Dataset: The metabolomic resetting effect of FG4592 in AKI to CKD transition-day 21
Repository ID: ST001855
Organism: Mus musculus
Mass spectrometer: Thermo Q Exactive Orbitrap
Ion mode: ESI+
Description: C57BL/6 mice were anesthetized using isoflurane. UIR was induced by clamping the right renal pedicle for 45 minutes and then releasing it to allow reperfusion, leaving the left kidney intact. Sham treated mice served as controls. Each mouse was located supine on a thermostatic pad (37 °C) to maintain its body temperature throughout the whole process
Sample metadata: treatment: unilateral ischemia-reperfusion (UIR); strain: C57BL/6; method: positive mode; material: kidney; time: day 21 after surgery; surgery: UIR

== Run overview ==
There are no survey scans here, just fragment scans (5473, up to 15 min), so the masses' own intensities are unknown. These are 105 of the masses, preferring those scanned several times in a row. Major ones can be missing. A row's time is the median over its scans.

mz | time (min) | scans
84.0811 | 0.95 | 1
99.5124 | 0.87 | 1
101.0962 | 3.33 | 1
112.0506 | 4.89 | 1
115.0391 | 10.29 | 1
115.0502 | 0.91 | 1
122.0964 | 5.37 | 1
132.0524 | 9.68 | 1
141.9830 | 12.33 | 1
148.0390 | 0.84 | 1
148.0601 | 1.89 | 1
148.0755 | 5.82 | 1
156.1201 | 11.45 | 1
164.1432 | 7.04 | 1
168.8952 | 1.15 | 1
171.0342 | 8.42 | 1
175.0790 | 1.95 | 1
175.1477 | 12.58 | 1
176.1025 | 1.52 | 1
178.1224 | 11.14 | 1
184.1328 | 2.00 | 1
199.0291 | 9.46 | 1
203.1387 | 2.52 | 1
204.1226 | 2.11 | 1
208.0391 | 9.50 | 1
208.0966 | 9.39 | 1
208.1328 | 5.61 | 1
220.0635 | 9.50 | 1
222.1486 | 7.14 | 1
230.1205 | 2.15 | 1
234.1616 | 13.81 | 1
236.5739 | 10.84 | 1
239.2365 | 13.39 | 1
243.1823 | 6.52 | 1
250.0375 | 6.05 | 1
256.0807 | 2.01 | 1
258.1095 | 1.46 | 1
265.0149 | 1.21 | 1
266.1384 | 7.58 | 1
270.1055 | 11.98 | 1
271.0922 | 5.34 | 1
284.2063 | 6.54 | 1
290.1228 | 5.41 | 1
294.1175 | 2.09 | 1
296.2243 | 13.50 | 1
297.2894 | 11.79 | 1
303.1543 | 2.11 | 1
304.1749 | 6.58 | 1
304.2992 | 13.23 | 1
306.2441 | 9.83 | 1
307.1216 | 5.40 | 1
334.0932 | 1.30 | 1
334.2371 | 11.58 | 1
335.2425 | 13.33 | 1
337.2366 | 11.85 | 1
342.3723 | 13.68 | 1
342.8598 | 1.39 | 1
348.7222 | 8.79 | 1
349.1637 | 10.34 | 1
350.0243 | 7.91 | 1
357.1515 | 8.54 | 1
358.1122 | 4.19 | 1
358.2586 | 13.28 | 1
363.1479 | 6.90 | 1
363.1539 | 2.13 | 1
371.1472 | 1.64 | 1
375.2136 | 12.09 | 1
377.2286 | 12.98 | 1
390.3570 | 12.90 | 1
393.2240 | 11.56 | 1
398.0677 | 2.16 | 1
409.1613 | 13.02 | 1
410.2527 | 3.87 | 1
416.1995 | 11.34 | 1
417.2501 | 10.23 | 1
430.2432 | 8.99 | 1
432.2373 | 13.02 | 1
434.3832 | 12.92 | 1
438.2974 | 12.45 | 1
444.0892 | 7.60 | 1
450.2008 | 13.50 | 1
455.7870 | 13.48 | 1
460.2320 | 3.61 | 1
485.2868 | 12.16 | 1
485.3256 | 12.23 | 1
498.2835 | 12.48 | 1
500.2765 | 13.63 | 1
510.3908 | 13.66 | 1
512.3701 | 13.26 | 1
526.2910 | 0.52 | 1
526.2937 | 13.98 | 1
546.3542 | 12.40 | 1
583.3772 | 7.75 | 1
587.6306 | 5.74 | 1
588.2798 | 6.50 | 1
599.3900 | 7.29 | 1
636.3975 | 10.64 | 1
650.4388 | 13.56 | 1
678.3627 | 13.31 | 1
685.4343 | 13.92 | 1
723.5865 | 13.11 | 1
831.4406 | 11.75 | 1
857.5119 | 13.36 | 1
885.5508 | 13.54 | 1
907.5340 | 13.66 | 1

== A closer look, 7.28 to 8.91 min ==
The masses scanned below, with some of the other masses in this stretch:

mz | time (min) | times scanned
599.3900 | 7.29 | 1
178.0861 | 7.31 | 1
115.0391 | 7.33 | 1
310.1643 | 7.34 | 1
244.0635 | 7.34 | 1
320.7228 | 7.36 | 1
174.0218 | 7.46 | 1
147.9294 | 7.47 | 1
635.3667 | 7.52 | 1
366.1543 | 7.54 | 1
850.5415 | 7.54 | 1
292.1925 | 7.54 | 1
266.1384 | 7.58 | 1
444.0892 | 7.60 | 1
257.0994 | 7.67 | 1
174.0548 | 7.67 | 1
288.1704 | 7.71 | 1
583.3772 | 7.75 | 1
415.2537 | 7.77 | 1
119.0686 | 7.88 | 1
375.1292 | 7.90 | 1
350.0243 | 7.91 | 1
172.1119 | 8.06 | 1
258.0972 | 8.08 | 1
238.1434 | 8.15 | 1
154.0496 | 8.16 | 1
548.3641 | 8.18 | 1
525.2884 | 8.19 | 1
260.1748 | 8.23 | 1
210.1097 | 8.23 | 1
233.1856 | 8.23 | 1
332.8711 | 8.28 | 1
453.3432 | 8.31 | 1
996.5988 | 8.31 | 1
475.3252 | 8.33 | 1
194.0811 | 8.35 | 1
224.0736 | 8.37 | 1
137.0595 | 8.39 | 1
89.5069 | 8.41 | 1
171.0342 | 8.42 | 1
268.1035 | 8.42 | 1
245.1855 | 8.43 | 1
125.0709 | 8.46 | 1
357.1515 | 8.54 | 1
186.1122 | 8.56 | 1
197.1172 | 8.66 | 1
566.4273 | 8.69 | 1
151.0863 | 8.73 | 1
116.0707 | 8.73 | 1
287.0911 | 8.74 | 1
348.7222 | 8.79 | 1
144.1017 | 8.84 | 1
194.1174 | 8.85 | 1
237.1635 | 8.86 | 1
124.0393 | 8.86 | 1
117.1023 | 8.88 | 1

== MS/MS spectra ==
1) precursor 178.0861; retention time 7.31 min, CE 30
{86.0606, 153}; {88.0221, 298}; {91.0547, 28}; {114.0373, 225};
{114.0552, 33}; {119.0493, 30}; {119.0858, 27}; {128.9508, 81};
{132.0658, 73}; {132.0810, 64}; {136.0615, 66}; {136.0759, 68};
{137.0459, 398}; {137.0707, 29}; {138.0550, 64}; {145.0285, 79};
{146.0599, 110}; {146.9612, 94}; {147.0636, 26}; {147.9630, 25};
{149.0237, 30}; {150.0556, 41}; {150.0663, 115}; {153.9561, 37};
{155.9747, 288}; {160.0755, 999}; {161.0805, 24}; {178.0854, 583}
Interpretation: [M+H]+ of C10H11NO2; a weak lead is 5-Hydroxytryptophol, OCCc1c[nH]c2ccc(O)cc12 or something close to it. The spectrum may be mixed.

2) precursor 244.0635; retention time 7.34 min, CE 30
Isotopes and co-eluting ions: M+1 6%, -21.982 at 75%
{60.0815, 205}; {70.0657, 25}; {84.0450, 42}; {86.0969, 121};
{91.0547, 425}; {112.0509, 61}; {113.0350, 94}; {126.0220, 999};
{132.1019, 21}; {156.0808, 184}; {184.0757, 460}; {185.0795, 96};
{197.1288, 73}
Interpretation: By mass alone: 156.0808 C11H10N+, 91.0547 C7H7+, 86.0969 C5H12N+.

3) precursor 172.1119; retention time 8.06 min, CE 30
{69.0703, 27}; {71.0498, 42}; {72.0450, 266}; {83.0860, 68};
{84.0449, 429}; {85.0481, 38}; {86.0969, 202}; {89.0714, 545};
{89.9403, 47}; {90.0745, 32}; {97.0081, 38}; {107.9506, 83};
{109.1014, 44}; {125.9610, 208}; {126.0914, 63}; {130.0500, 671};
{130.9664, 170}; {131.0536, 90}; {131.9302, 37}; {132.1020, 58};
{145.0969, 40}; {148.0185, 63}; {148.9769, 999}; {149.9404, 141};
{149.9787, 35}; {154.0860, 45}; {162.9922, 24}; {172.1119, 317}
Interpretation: Tentative composition C12H14N+. This spectrum alone may not be enough to confirm it. Some main peaks are unassigned, so the spectrum may be mixed. The spectrum may be mixed.

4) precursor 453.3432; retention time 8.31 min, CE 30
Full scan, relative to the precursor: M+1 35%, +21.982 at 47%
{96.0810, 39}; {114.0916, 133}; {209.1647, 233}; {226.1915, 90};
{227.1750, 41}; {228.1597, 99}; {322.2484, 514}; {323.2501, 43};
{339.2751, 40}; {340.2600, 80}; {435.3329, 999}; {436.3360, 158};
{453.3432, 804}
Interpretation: Tentatively O=C1CCCCCNC(=O)CCCCCNC(=O)CCCCCNC(=O)CCCCCN1 (C24H44N4O4, [M+H]+). Estimated probability 0.65. Class: Lactams.
Fragment ions:
  m/z 453.3432 C24H45N4O4+ (precursor)
  m/z 435.3329 C24H43N4O3+ (loss of H2O)
  m/z 340.2600 C18H34N3O3+
  m/z 339.2751 C18H35N4O2+
  m/z 322.2484 C18H32N3O2+
  m/z 228.1597 C12H22NO3+
  m/z 227.1750 C12H23N2O2+
  m/z 226.1915 C12H24N3O+
  m/z 209.1647 C12H21N2O+
  m/z 114.0916 C6H12NO+
Ranked candidates for C24H44N4O4 [M+H]+:
  0.65 O=C1CCCCCNC(=O)CCCCCNC(=O)CCCCCNC(=O)CCCCCN1
  0.35 other

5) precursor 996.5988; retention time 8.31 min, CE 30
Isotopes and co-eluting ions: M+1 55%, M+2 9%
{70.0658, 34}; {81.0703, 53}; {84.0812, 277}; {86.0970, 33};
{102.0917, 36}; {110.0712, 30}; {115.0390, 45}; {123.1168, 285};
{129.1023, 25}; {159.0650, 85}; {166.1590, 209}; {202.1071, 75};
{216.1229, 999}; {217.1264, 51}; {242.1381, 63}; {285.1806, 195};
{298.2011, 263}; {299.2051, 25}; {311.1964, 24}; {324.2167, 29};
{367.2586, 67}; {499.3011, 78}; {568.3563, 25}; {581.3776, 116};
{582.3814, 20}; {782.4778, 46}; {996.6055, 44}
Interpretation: By mass alone: 166.1590 C11H20N+, 123.1168 C9H15+, 84.0812 C5H10N+, 81.0703 C6H9+.

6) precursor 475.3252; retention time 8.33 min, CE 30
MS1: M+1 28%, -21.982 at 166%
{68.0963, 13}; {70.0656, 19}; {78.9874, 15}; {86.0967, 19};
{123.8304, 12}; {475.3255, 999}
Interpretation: Elutes with scan 4, and together they fit one molecule, C24H44N4O4, as [M+H]+ there and [M+Na]+ here. That would make the ion C24H44N4NaO4+.

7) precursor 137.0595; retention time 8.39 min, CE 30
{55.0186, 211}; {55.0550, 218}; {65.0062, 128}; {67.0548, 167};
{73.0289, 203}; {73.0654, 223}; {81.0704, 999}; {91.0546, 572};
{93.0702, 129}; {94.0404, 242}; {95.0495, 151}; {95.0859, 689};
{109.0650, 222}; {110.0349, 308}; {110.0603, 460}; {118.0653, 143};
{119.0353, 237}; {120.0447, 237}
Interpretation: Likely formula C8H8O2 ([M+H]+, ion C8H9O2+). Estimated probability 0.79. The spectrum may be mixed.
Fragment ions:
  m/z 109.0650 C7H9O+ (loss of CO)
  m/z 95.0495 C6H7O+ (loss of C2H2O)
  m/z 93.0702 C7H9+ (loss of CO2)
  m/z 91.0546 C7H7+ (loss of CH2O2)
  m/z 81.0704 C6H9+ (loss of C2O2)
  m/z 73.0289 C3H5O2+ (loss of C5H4)
  m/z 67.0548 C5H7+ (loss of C3H2O2)
  m/z 55.0550 C4H7+ (loss of C4H2O2)
  m/z 55.0186 C3H3O+ (loss of C5H6O)
Ranked candidates for C8H8O2 [M+H]+:
  0.36 Phenylacetic acid, O=C(O)Cc1ccccc1
  0.64 other

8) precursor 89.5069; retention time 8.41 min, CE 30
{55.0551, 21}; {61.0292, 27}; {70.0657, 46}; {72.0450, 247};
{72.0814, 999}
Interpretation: No annotation. The spectrum may be mixed.

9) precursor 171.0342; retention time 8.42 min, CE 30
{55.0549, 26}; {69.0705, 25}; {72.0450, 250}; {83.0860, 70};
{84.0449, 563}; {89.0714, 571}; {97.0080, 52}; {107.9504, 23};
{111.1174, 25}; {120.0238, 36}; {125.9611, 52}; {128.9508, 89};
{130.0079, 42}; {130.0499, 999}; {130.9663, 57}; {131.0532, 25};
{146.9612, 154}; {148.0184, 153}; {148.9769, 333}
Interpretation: By mass alone: 84.0449 C4H6NO+. The spectrum may be mixed.

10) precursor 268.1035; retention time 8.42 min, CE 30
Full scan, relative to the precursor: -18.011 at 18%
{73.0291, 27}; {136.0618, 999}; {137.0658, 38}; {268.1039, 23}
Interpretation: Likely formula C10H13N5O4 ([M+H]+, ion C10H14N5O4+). Estimated probability 0.99. Class: Purine nucleosides.
Fragment ions:
  m/z 268.1039 C10H14N5O4+ (precursor)
  m/z 136.0618 C5H6N5+

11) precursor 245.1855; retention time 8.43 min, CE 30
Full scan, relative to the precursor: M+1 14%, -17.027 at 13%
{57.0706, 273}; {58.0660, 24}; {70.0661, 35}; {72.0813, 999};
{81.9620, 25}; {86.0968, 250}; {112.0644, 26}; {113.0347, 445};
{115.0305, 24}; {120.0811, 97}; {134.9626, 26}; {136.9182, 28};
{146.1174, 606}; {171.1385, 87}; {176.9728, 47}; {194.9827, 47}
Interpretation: Likely formula C12H24N2O3 ([M+H]+, ion C12H25N2O3+). Estimated probability 0.87. Class: Carboxylic acids and derivatives.
Fragment ions:
  m/z 171.1385 C10H19O2+ (loss of C2H6N2O)
  m/z 146.1174 C7H16NO2+ (loss of C5H9NO)
  m/z 120.0811 C8H10N+
  m/z 113.0347 C4H5N2O2+
  m/z 86.0968 C5H12N+
  m/z 72.0813 C4H10N+
  m/z 57.0706 C4H9+

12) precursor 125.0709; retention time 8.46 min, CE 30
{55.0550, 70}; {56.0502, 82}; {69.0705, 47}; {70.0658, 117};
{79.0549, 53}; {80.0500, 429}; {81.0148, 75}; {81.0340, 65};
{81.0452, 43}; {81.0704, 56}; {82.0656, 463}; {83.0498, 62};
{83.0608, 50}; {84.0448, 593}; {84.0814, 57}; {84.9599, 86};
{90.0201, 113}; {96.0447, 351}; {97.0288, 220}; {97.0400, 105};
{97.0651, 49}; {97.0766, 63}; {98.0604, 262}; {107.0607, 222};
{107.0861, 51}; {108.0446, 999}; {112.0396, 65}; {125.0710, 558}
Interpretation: Tentative composition C6H9N2O+. This spectrum alone may not be enough to confirm it. Estimated probability 0.84. The spectrum may be mixed.
Fragment ions:
  m/z 125.0710 C6H9N2O+ (precursor)
  m/z 108.0446 C6H6NO+ (loss of NH3)
  m/z 107.0607 C6H7N2+ (loss of H2O)
  m/z 98.0604 C5H8NO+ (loss of HCN)
  m/z 97.0766 C5H9N2+ (loss of CO)
  m/z 97.0400 C4H5N2O+ (loss of C2H4)
  m/z 96.0447 C5H6NO+ (loss of CH3N)
  m/z 84.0448 C4H6NO+ (loss of C2H3N)
  m/z 83.0608 C4H7N2+ (loss of C2H2O)
  m/z 83.0498 C5H7O+ (loss of CH2N2)
  m/z 82.0656 C5H8N+ (loss of HNCO)
  m/z 81.0452 C4H5N2+ (loss of C2H4O)
  m/z 81.0340 C5H5O+ (loss of CH4N2)
  m/z 80.0500 C5H6N+ (loss of CH3NO)
  m/z 70.0658 C4H8N+ (loss of C2HNO)
  m/z 69.0705 C5H9+ (loss of CN2O)
  m/z 56.0502 C3H6N+ (loss of C3H3NO)
  m/z 55.0550 C4H7+ (loss of C2H2N2O)

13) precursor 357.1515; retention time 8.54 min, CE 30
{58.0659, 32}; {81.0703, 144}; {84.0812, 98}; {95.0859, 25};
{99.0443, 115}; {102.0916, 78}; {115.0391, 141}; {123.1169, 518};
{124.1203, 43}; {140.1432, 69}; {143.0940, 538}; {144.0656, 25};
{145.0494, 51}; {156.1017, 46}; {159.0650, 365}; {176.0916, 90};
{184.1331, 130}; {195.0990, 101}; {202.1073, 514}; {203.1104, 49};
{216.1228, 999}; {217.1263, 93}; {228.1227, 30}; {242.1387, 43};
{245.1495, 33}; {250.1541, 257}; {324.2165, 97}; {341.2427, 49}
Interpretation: Composition C15H26NaO8+; not identified further. This scan alone may not settle the call. Some main peaks are unassigned, so the spectrum may be mixed. The spectrum may be mixed.

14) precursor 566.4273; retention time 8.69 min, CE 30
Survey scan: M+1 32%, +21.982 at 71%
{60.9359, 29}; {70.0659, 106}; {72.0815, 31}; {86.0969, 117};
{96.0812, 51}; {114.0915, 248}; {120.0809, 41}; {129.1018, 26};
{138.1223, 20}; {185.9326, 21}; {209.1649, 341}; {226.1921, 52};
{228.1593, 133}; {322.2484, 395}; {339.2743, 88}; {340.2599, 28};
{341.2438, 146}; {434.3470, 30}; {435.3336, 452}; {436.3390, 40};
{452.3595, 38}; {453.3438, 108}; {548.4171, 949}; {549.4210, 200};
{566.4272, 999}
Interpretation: Tentatively O=C1CCCCCNC(=O)CCCCCNC(=O)CCCCCNC(=O)CCCCCNC(=O)CCCCCN1 (C30H55N5O5, [M+H]+). Estimated probability 0.56.
Fragment ions:
  m/z 566.4272 C30H56N5O5+ (precursor)
  m/z 548.4171 C30H54N5O4+ (loss of H2O)
  m/z 453.3438 C24H45N4O4+
  m/z 435.3336 C24H43N4O3+
  m/z 341.2438 C18H33N2O4+
  m/z 322.2484 C18H32N3O2+
  m/z 228.1593 C12H22NO3+
  m/z 226.1921 C12H24N3O+
  m/z 209.1649 C12H21N2O+
  m/z 120.0809 C8H10N+
  m/z 114.0915 C6H12NO+
  m/z 96.0812 C6H10N+
  m/z 86.0969 C5H12N+
  m/z 70.0659 C4H8N+
Ranked candidates for C30H55N5O5 [M+H]+:
  0.56 O=C1CCCCCNC(=O)CCCCCNC(=O)CCCCCNC(=O)CCCCCNC(=O)CCCCCN1
  0.44 other

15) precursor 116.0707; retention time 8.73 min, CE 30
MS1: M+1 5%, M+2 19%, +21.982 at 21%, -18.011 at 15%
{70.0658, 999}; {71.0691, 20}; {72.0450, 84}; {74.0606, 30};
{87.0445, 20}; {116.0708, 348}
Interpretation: Composition C5H10NO2+; not identified further. Estimated probability 1.00. Class: Carboxylic acids and derivatives.
Fragment ions:
  m/z 116.0708 C5H10NO2+ (precursor)
  m/z 72.0450 C3H6NO+ (loss of C2H4O)
  m/z 70.0658 C4H8N+ (loss of CH2O2)

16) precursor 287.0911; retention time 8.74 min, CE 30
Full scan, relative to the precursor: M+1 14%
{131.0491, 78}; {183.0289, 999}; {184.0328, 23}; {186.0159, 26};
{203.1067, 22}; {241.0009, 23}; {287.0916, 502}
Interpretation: Likely formula C16H14O5 ([M+H]+, ion C16H15O5+). Estimated probability 0.99.
Fragment ions:
  m/z 287.0916 C16H15O5+ (precursor)
  m/z 183.0289 C8H7O5+
  m/z 131.0491 C9H7O+

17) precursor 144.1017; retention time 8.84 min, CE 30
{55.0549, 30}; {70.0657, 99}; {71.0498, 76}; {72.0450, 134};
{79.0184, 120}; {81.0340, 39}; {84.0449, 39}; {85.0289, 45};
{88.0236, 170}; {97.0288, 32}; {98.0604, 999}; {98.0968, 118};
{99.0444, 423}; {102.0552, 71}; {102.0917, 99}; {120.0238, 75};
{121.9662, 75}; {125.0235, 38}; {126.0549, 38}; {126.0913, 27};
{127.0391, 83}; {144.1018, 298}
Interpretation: Composition C7H14NO2+; not identified further. Estimated probability 0.99.
Fragment ions:
  m/z 144.1018 C7H14NO2+ (precursor)
  m/z 102.0917 C5H12NO+ (loss of C2H2O)
  m/z 102.0552 C4H8NO2+ (loss of C3H6)
  m/z 99.0444 C5H7O2+ (loss of C2H7N)
  m/z 98.0968 C6H12N+ (loss of CH2O2)
  m/z 98.0604 C5H8NO+ (loss of C2H6O)
  m/z 85.0289 C4H5O2+ (loss of C3H9N)
  m/z 79.0184 C5H3O+
  m/z 72.0450 C3H6NO+ (loss of C4H8O)
  m/z 71.0498 C4H7O+ (loss of C3H7NO)
  m/z 70.0657 C4H8N+ (loss of C3H6O2)

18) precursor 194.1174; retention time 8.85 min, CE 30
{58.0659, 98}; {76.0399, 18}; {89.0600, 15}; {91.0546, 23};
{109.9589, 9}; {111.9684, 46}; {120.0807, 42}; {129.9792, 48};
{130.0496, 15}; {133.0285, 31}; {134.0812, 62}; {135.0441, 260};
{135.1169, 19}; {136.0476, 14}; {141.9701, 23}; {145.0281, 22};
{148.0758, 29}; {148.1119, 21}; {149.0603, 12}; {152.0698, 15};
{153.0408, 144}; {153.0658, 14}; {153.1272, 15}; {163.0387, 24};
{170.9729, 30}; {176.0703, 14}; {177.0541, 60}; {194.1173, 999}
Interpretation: Composition C11H16NO2+; not identified further. Estimated probability 0.95.
Fragment ions:
  m/z 194.1173 C11H16NO2+ (precursor)
  m/z 149.0603 C9H9O2+ (loss of C2H7N)
  m/z 148.1119 C10H14N+ (loss of CH2O2)
  m/z 148.0758 C9H10NO+ (loss of C2H6O)
  m/z 135.1169 C10H15+ (loss of CHNO2)
  m/z 135.0441 C8H7O2+ (loss of C3H9N)
  m/z 120.0807 C8H10N+ (loss of C3H6O2)
  m/z 91.0546 C7H7+
  m/z 76.0399 C2H6NO2+
  m/z 58.0659 C3H8N+

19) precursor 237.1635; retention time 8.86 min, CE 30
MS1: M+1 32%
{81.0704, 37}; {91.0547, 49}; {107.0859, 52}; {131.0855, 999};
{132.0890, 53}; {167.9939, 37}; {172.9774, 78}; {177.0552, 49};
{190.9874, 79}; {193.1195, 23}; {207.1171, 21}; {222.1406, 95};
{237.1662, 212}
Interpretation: Composition C18H21+; not identified further. Estimated probability 0.99.
Fragment ions:
  m/z 237.1662 C18H21+ (precursor)
  m/z 131.0855 C10H11+
  m/z 107.0859 C8H11+
  m/z 91.0547 C7H7+
Ranked candidates:
  0.08 1,1-bis(3,5-dimethylphenyl)ethanol, Cc1cc(C)cc(C(C)(O)c2cc(C)cc(C)c2)c1 as [M+H-H2O]+
  0.05 4-[1-(3,4-dimethylphenyl)ethenyl]-1,2-dimethylbenzene, C=C(c1ccc(C)c(C)c1)c1ccc(C)c(C)c1 as [M+H]+
  0.04 1-[1-(3,5-dimethylphenyl)ethenyl]-3,5-dimethylbenzene, C=C(c1cc(C)cc(C)c1)c1cc(C)cc(C)c1 as [M+H]+
  0.03 1,1-bis(2,5-dimethylphenyl)ethanol, Cc1ccc(C)c(C(C)(O)c2cc(C)ccc2C)c1 as [M+H-H2O]+
  0.80 other

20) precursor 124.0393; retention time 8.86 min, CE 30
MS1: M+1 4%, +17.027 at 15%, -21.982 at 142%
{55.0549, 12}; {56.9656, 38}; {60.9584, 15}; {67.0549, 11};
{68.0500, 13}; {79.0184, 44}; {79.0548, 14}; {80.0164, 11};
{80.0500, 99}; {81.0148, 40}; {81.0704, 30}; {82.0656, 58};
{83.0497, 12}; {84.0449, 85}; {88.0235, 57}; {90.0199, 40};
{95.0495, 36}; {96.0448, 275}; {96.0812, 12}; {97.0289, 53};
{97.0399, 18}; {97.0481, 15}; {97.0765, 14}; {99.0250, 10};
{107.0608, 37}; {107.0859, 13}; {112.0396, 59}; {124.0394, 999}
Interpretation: Composition C6H6NO2+; not identified further. Estimated probability 1.00.
Fragment ions:
  m/z 124.0394 C6H6NO2+ (precursor)
  m/z 97.0289 C5H5O2+ (loss of HCN)
  m/z 96.0448 C5H6NO+ (loss of CO)
  m/z 80.0500 C5H6N+ (loss of CO2)
  m/z 79.0184 C5H3O+ (loss of CH3NO)
  m/z 68.0500 C4H6N+ (loss of C2O2)

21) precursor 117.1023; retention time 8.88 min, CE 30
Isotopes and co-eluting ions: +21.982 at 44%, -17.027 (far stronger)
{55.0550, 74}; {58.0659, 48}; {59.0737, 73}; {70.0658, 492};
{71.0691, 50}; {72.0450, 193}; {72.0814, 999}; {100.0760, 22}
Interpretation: Composition C5H13N2O+; not identified further. Estimated probability 1.00.
Fragment ions:
  m/z 72.0814 C4H10N+ (loss of CH3NO)
  m/z 72.0450 C3H6NO+ (loss of C2H7N)
  m/z 70.0658 C4H8N+ (loss of CH5NO)
  m/z 58.0659 C3H8N+ (loss of C2H5NO)
  m/z 55.0550 C4H7+ (loss of CH6N2O)

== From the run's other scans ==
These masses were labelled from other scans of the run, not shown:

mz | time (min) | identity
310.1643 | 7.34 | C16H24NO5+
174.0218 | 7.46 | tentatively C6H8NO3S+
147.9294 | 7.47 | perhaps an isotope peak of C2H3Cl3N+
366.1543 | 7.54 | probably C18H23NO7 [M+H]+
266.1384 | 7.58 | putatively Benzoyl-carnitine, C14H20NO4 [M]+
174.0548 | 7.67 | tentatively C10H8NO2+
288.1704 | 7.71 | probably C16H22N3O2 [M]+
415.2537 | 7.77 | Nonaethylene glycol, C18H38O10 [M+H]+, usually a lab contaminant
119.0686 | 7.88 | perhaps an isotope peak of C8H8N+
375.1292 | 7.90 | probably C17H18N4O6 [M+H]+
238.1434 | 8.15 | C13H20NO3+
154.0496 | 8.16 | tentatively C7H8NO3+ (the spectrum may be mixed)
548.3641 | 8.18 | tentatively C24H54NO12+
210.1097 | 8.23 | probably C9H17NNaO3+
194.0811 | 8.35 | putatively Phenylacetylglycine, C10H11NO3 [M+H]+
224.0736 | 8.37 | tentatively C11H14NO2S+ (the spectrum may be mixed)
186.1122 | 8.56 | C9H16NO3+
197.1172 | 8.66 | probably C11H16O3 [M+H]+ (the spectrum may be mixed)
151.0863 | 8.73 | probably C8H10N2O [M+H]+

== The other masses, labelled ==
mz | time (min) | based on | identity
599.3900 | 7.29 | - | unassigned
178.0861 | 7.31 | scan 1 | tentatively 5-Hydroxytryptophol or an isomer, C10H11NO2 [M+H]+ (the spectrum may be mixed)
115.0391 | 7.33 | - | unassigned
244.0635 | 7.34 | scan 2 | unassigned
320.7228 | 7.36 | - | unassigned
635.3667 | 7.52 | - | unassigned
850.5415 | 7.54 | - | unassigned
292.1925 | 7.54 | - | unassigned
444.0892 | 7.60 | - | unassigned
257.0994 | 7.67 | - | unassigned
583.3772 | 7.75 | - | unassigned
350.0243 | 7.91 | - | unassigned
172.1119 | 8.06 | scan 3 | tentatively C12H14N+ (the spectrum may be mixed)
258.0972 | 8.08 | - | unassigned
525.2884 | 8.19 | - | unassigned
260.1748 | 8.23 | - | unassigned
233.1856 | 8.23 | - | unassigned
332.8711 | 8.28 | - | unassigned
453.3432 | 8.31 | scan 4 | tentatively O=C1CCCCCNC(=O)CCCCCNC(=O)CCCCCNC(=O)CCCCCN1, C24H44N4O4 [M+H]+, usually a lab contaminant
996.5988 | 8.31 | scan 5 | unassigned
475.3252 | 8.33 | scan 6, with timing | probably [M+Na]+ of the molecule that gives 453.3432 (tentatively O=C1CCCCCNC(=O)CCCCCNC(=O)CCCCCNC(=O)CCCCCN1), usually a lab contaminant
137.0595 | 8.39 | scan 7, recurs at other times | probably C8H8O2 [M+H]+ (the spectrum may be mixed) (perhaps background, or a peak's tail)
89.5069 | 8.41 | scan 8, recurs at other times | unassigned (perhaps background, or a peak's tail)
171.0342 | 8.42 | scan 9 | unassigned
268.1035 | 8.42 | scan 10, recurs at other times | probably C10H13N5O4 [M+H]+ (perhaps background, or a peak's tail)
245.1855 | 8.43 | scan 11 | probably C12H24N2O3 [M+H]+
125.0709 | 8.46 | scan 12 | tentatively C6H9N2O+ (the spectrum may be mixed)
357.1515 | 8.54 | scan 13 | probably C15H26NaO8+ (the spectrum may be mixed)
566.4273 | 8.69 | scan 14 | tentatively O=C1CCCCCNC(=O)CCCCCNC(=O)CCCCCNC(=O)CCCCCNC(=O)CCCCCN1, C30H55N5O5 [M+H]+, usually a lab contaminant
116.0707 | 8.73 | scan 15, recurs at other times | C5H10NO2+ (perhaps background, or a peak's tail)
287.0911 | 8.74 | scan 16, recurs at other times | probably C16H14O5 [M+H]+ (perhaps background, or a peak's tail)
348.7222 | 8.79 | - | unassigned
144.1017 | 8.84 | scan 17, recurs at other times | C7H14NO2+ (perhaps background, or a peak's tail)
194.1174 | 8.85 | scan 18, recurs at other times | C11H16NO2+ (perhaps background, or a peak's tail)
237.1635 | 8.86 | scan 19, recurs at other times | C18H21+ (perhaps background, or a peak's tail)
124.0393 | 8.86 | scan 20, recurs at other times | C6H6NO2+ (perhaps background, or a peak's tail)
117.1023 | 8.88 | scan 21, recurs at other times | C5H13N2O+ (perhaps background, or a peak's tail)

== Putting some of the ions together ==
- At 8.31 min, 2 masses probably come from one molecule, tentatively O=C1CCCCCNC(=O)CCCCCNC(=O)CCCCCNC(=O)CCCCCN1 (C24H44N4O4), usually a lab contaminant: 453.3432 [M+H]+ and 475.3252 [M+Na]+.